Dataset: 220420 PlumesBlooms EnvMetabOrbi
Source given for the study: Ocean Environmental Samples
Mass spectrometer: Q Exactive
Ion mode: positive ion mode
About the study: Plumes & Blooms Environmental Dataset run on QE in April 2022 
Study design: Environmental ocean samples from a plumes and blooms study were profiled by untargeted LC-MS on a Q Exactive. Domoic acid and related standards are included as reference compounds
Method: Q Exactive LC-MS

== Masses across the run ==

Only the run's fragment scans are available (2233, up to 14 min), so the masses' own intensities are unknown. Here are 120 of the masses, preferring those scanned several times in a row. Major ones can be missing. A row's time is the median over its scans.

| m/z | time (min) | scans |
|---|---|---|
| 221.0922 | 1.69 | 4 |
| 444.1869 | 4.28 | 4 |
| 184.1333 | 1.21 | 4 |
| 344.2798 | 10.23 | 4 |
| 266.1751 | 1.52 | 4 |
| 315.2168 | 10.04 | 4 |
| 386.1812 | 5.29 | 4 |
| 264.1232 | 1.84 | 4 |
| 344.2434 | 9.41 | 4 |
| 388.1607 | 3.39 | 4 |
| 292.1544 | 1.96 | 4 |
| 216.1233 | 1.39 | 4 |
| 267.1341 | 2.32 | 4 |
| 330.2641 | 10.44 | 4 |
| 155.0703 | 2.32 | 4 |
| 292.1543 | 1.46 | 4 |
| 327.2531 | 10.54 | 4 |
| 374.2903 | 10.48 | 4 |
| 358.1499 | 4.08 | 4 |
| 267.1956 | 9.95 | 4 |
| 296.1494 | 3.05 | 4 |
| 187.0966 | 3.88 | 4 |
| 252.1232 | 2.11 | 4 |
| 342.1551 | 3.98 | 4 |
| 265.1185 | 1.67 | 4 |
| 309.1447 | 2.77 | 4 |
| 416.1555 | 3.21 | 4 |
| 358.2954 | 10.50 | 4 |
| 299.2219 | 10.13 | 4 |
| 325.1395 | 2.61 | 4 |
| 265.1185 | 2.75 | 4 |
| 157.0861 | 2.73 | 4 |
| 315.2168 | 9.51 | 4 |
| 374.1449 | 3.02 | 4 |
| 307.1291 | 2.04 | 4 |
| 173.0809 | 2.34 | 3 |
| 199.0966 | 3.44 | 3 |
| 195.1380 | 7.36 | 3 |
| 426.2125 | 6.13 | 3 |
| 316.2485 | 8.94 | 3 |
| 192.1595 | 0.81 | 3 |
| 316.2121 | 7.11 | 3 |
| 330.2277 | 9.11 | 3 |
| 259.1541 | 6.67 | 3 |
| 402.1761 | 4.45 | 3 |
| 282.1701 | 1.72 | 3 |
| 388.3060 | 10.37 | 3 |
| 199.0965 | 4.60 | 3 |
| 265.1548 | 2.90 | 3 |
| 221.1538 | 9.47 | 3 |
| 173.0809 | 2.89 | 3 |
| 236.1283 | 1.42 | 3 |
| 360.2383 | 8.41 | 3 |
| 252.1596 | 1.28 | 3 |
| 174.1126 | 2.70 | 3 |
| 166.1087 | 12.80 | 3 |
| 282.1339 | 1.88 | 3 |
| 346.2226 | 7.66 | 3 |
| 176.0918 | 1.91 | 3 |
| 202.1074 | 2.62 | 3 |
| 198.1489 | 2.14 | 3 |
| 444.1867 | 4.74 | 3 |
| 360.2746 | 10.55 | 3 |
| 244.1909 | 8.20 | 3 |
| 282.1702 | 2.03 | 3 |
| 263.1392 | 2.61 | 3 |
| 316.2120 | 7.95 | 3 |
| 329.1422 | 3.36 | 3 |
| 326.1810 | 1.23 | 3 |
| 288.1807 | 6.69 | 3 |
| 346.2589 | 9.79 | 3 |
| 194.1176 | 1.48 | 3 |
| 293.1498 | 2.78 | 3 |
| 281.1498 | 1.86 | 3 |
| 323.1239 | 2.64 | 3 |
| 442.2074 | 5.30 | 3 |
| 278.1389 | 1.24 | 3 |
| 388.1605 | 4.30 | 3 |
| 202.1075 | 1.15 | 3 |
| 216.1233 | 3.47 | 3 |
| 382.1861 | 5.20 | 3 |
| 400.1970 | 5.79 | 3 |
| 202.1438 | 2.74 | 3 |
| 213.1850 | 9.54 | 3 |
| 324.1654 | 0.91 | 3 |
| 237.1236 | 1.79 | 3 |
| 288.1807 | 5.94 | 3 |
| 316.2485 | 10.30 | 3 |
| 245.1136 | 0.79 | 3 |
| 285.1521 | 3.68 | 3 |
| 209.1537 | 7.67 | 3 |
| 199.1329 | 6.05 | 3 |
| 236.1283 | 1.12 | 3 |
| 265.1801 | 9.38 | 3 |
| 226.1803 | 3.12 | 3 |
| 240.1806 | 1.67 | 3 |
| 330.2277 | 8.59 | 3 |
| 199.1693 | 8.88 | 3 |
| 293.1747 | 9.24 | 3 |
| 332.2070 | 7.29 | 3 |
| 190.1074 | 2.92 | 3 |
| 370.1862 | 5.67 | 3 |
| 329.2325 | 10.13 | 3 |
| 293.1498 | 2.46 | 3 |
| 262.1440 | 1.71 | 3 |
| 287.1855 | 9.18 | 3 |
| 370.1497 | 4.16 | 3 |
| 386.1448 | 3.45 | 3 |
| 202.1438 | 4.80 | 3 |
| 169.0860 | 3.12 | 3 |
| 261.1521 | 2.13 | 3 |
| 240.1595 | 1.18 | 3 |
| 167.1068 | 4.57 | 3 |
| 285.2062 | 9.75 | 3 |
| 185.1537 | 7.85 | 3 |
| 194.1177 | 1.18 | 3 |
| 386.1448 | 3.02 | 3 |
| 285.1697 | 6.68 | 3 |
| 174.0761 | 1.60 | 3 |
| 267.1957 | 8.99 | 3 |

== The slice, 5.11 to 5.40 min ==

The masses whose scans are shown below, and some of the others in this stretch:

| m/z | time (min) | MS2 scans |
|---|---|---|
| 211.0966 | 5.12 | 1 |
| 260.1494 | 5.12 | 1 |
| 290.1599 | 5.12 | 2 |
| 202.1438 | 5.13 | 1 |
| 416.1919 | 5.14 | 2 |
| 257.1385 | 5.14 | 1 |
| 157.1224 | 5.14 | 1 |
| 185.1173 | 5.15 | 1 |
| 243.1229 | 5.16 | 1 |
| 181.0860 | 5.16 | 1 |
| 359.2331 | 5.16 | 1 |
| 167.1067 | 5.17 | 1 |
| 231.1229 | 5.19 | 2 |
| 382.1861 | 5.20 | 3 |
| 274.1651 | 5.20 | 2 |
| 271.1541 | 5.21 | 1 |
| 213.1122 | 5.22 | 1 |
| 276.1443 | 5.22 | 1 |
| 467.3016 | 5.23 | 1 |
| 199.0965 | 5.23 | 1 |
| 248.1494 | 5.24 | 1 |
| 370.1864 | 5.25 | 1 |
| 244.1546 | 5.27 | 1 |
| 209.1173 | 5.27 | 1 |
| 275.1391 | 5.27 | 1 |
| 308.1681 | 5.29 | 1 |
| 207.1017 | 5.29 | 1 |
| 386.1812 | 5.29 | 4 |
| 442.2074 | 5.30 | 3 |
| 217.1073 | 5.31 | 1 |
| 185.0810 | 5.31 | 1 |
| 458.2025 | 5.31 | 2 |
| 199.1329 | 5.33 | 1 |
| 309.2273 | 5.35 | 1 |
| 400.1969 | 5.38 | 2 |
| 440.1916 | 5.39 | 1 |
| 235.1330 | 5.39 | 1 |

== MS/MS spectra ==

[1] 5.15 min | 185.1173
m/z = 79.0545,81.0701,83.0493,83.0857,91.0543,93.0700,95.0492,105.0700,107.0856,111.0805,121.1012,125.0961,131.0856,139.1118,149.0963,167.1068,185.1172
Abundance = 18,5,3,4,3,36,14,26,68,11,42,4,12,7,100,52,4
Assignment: Fragments: 149.0963 C10H13O+, 107.0856 C8H11+. Composition C10H17O3+; not identified further.

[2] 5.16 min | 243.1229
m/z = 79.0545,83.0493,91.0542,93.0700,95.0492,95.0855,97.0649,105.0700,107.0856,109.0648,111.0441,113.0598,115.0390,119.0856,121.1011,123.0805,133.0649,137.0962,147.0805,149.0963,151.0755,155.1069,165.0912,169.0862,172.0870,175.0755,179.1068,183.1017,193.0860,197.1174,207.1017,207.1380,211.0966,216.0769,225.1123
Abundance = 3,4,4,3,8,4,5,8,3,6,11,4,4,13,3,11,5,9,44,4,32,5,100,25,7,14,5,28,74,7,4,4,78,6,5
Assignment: Peaks explained: 211.0966 C11H15O4+, 165.0912 C10H13O2+. Likely formula C12H18O5 ([M+H]+, ion C12H19O5+).

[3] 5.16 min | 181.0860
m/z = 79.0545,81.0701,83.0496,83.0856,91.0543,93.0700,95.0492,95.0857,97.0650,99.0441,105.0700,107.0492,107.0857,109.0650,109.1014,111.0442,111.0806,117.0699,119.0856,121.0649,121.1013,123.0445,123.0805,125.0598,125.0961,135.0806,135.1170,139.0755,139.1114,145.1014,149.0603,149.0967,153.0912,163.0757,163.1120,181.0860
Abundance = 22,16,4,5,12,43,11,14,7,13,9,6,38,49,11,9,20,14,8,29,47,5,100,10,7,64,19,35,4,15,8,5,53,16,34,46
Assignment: Assigned ions: 153.0912 C9H13O2+, 135.0806 C9H11O+, 123.0805 C8H11O+, 109.0650 C7H9O+. Composition C10H13O3+; not identified further.

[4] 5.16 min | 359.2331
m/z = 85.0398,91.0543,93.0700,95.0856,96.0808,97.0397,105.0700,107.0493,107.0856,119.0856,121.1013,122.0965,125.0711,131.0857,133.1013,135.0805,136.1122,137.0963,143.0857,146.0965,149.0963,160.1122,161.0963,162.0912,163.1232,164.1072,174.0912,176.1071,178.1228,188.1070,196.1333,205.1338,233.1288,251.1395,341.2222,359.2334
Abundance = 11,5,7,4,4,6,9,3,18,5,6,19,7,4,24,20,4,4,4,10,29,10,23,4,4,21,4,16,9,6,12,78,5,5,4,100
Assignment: Assigned ions: 205.1338 C12H17N2O+, 149.0963 C10H13O+. Composition C21H31N2O3+; not identified further.

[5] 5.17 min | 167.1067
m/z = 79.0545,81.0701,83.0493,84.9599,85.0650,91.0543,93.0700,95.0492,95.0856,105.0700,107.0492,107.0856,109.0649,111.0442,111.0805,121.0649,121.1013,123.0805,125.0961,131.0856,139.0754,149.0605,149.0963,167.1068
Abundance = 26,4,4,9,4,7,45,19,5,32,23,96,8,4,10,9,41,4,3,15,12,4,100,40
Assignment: Fragment formulas: 149.0963 C10H13O+, 121.1013 C9H13+, 107.0856 C8H11+, 105.0700 C8H9+, 93.0700 C7H9+, 79.0545 C6H7+. Composition C10H15O2+; not identified further. Possibly formed in the source.

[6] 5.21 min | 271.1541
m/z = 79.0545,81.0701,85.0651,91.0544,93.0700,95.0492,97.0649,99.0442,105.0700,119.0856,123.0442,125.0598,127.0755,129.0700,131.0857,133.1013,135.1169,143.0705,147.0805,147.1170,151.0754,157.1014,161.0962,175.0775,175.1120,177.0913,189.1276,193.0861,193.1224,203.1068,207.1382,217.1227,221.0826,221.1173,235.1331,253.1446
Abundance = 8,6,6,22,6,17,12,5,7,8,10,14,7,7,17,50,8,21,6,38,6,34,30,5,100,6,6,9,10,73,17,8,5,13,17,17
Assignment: Assigned product ions: 203.1068 C13H15O2+, 175.1120 C12H15O+, 161.0962 C11H13O+, 157.1014 C12H13+, 147.1170 C11H15+, 133.1013 C10H13+. Composition C14H23O5+; not identified further.

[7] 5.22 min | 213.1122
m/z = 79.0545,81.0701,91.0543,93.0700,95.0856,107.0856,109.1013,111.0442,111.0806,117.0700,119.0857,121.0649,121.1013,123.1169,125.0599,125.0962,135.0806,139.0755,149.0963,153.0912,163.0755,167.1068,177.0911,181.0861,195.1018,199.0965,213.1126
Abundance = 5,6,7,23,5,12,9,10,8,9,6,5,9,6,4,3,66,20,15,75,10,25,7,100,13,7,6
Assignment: Composition C11H17O4+; not identified further.

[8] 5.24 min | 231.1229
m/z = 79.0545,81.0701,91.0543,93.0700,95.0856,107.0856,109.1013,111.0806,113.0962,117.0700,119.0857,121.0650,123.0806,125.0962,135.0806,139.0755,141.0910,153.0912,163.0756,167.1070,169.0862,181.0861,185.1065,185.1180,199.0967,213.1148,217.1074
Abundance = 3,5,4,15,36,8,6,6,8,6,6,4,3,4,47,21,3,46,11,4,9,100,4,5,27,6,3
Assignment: Fragments: 181.0861 C10H13O3+, 153.0912 C9H13O2+, 135.0806 C9H11O+. Composition C11H19O5+; not identified further.

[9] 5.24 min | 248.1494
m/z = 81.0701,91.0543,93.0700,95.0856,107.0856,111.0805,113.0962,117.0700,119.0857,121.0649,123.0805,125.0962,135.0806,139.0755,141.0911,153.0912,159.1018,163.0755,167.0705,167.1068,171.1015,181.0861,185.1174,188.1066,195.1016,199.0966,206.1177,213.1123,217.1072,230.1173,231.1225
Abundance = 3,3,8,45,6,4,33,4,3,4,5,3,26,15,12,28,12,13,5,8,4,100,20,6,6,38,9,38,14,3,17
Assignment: Likely formula C11H18O5 ([M+NH4]+, ion C11H22NO5+).

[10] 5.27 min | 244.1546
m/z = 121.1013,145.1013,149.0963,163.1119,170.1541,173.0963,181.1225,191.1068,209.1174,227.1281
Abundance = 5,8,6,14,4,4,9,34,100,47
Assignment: Composition C12H22NO4+; not identified further.

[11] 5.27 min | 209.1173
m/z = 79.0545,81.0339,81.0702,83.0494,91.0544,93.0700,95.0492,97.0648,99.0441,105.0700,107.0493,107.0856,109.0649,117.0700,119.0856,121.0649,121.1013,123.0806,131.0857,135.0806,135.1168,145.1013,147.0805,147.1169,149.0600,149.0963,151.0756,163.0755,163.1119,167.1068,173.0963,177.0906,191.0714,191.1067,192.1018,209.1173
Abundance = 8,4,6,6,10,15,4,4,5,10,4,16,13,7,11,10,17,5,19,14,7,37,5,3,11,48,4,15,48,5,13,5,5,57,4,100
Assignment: Assigned ions: 191.1067 C12H15O2+, 163.1119 C11H15O+, 149.0963 C10H13O+, 145.1013 C11H13+. Composition C12H17O3+; not identified further.

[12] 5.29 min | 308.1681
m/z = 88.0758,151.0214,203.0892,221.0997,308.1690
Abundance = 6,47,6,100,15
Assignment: Assigned product ions: 221.0997 C13H17OS+, 203.0892 C13H15S+, 151.0214 C8H7OS+, 88.0758 C4H10NO+. Composition C17H26NO2S+; not identified further.

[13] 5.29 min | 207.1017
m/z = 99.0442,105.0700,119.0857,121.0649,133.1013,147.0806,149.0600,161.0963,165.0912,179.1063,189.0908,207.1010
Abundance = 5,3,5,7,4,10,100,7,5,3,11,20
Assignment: Peaks explained: 189.0908 C12H13O2+, 161.0963 C11H13O+, 149.0600 C9H9O2+, 147.0806 C10H11O+, 121.0649 C8H9O+, 99.0442 C5H7O2+. Composition C12H15O3+; not identified further.

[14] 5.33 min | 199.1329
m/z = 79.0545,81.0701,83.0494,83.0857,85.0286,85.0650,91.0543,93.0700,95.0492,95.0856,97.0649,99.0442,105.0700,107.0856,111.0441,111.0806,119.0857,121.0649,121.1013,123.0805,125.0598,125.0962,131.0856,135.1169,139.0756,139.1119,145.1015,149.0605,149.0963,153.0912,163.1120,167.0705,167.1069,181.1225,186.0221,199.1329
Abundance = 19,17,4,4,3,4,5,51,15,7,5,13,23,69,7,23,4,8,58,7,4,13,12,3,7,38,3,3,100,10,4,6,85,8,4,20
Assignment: Assigned product ions: 167.1069 C10H15O2+, 149.0963 C10H13O+, 139.1119 C9H15O+, 121.1013 C9H13+, 107.0856 C8H11+, 93.0700 C7H9+. Likely formula C11H18O3 ([M+H]+, ion C11H19O3+).

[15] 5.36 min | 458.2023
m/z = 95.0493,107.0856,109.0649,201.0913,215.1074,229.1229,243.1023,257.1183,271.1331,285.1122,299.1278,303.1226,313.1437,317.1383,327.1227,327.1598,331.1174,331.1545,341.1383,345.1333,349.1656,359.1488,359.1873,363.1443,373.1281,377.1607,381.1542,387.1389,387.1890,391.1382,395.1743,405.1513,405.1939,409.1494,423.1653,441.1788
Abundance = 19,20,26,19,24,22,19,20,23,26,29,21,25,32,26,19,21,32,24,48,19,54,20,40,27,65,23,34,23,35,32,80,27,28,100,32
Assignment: Fragments: 423.1653 C21H27O9+, 377.1607 C20H25O7+. Composition C21H32NO10+; not identified further.

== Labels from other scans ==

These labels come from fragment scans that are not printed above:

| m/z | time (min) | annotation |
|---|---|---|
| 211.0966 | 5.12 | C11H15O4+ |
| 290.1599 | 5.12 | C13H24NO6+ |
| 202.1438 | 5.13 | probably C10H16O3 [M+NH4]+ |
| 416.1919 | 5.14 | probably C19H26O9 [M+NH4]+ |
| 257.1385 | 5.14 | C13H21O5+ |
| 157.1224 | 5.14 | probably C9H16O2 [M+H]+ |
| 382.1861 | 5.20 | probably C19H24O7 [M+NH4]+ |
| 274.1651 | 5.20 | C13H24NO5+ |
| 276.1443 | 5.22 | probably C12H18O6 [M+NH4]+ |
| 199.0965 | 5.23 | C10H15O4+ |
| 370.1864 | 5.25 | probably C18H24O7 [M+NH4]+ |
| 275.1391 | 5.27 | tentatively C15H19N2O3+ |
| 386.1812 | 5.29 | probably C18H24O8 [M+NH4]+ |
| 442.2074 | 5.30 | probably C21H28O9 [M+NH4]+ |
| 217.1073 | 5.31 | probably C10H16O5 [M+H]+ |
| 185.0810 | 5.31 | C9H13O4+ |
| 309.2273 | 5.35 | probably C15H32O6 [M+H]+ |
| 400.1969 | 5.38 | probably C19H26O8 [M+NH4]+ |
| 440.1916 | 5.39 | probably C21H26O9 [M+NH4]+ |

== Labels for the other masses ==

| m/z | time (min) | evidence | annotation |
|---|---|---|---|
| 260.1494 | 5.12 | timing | probably [M+NH4]+ of the molecule that gives 243.1229 (C12H18O5) |
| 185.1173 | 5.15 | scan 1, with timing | probably [M+H]+ of the molecule that gives 202.1438 (C10H16O3) |
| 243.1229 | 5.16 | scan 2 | probably C12H18O5 [M+H]+ |
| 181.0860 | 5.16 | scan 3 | C10H13O3+ |
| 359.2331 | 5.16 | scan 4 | C21H31N2O3+ |
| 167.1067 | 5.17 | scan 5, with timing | probably [M+H-H2O]+ of the molecule that gives 202.1438 (C10H16O3) |
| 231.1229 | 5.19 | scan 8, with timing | probably [M+H]+ of the molecule that gives 248.1494 (C11H18O5) |
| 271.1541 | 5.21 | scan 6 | C14H23O5+ |
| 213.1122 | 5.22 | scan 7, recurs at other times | C11H17O4+ (perhaps background, or a peak's tail) |
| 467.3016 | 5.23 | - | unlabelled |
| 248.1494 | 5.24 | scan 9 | probably C11H18O5 [M+NH4]+ |
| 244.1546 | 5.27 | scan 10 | C12H22NO4+ |
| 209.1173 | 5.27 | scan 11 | C12H17O3+ |
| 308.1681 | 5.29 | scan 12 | C17H26NO2S+ |
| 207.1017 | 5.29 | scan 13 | C12H15O3+ |
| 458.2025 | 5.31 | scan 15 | C21H32NO10+ |
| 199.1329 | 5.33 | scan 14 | probably C11H18O3 [M+H]+ |
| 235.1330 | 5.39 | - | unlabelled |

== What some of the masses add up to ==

- At 5.13 min, 3 masses probably come from one molecule, C10H16O3: 202.1438 [M+NH4]+, 185.1173 [M+H]+ and 167.1067 [M+H-H2O]+.
- At 5.16 min, 2 masses probably come from one molecule, C12H18O5: 243.1229 [M+H]+ and 260.1494 [M+NH4]+.
- At 5.24 min, 2 masses probably come from one molecule, C11H18O5: 248.1494 [M+NH4]+ and 231.1229 [M+H]+.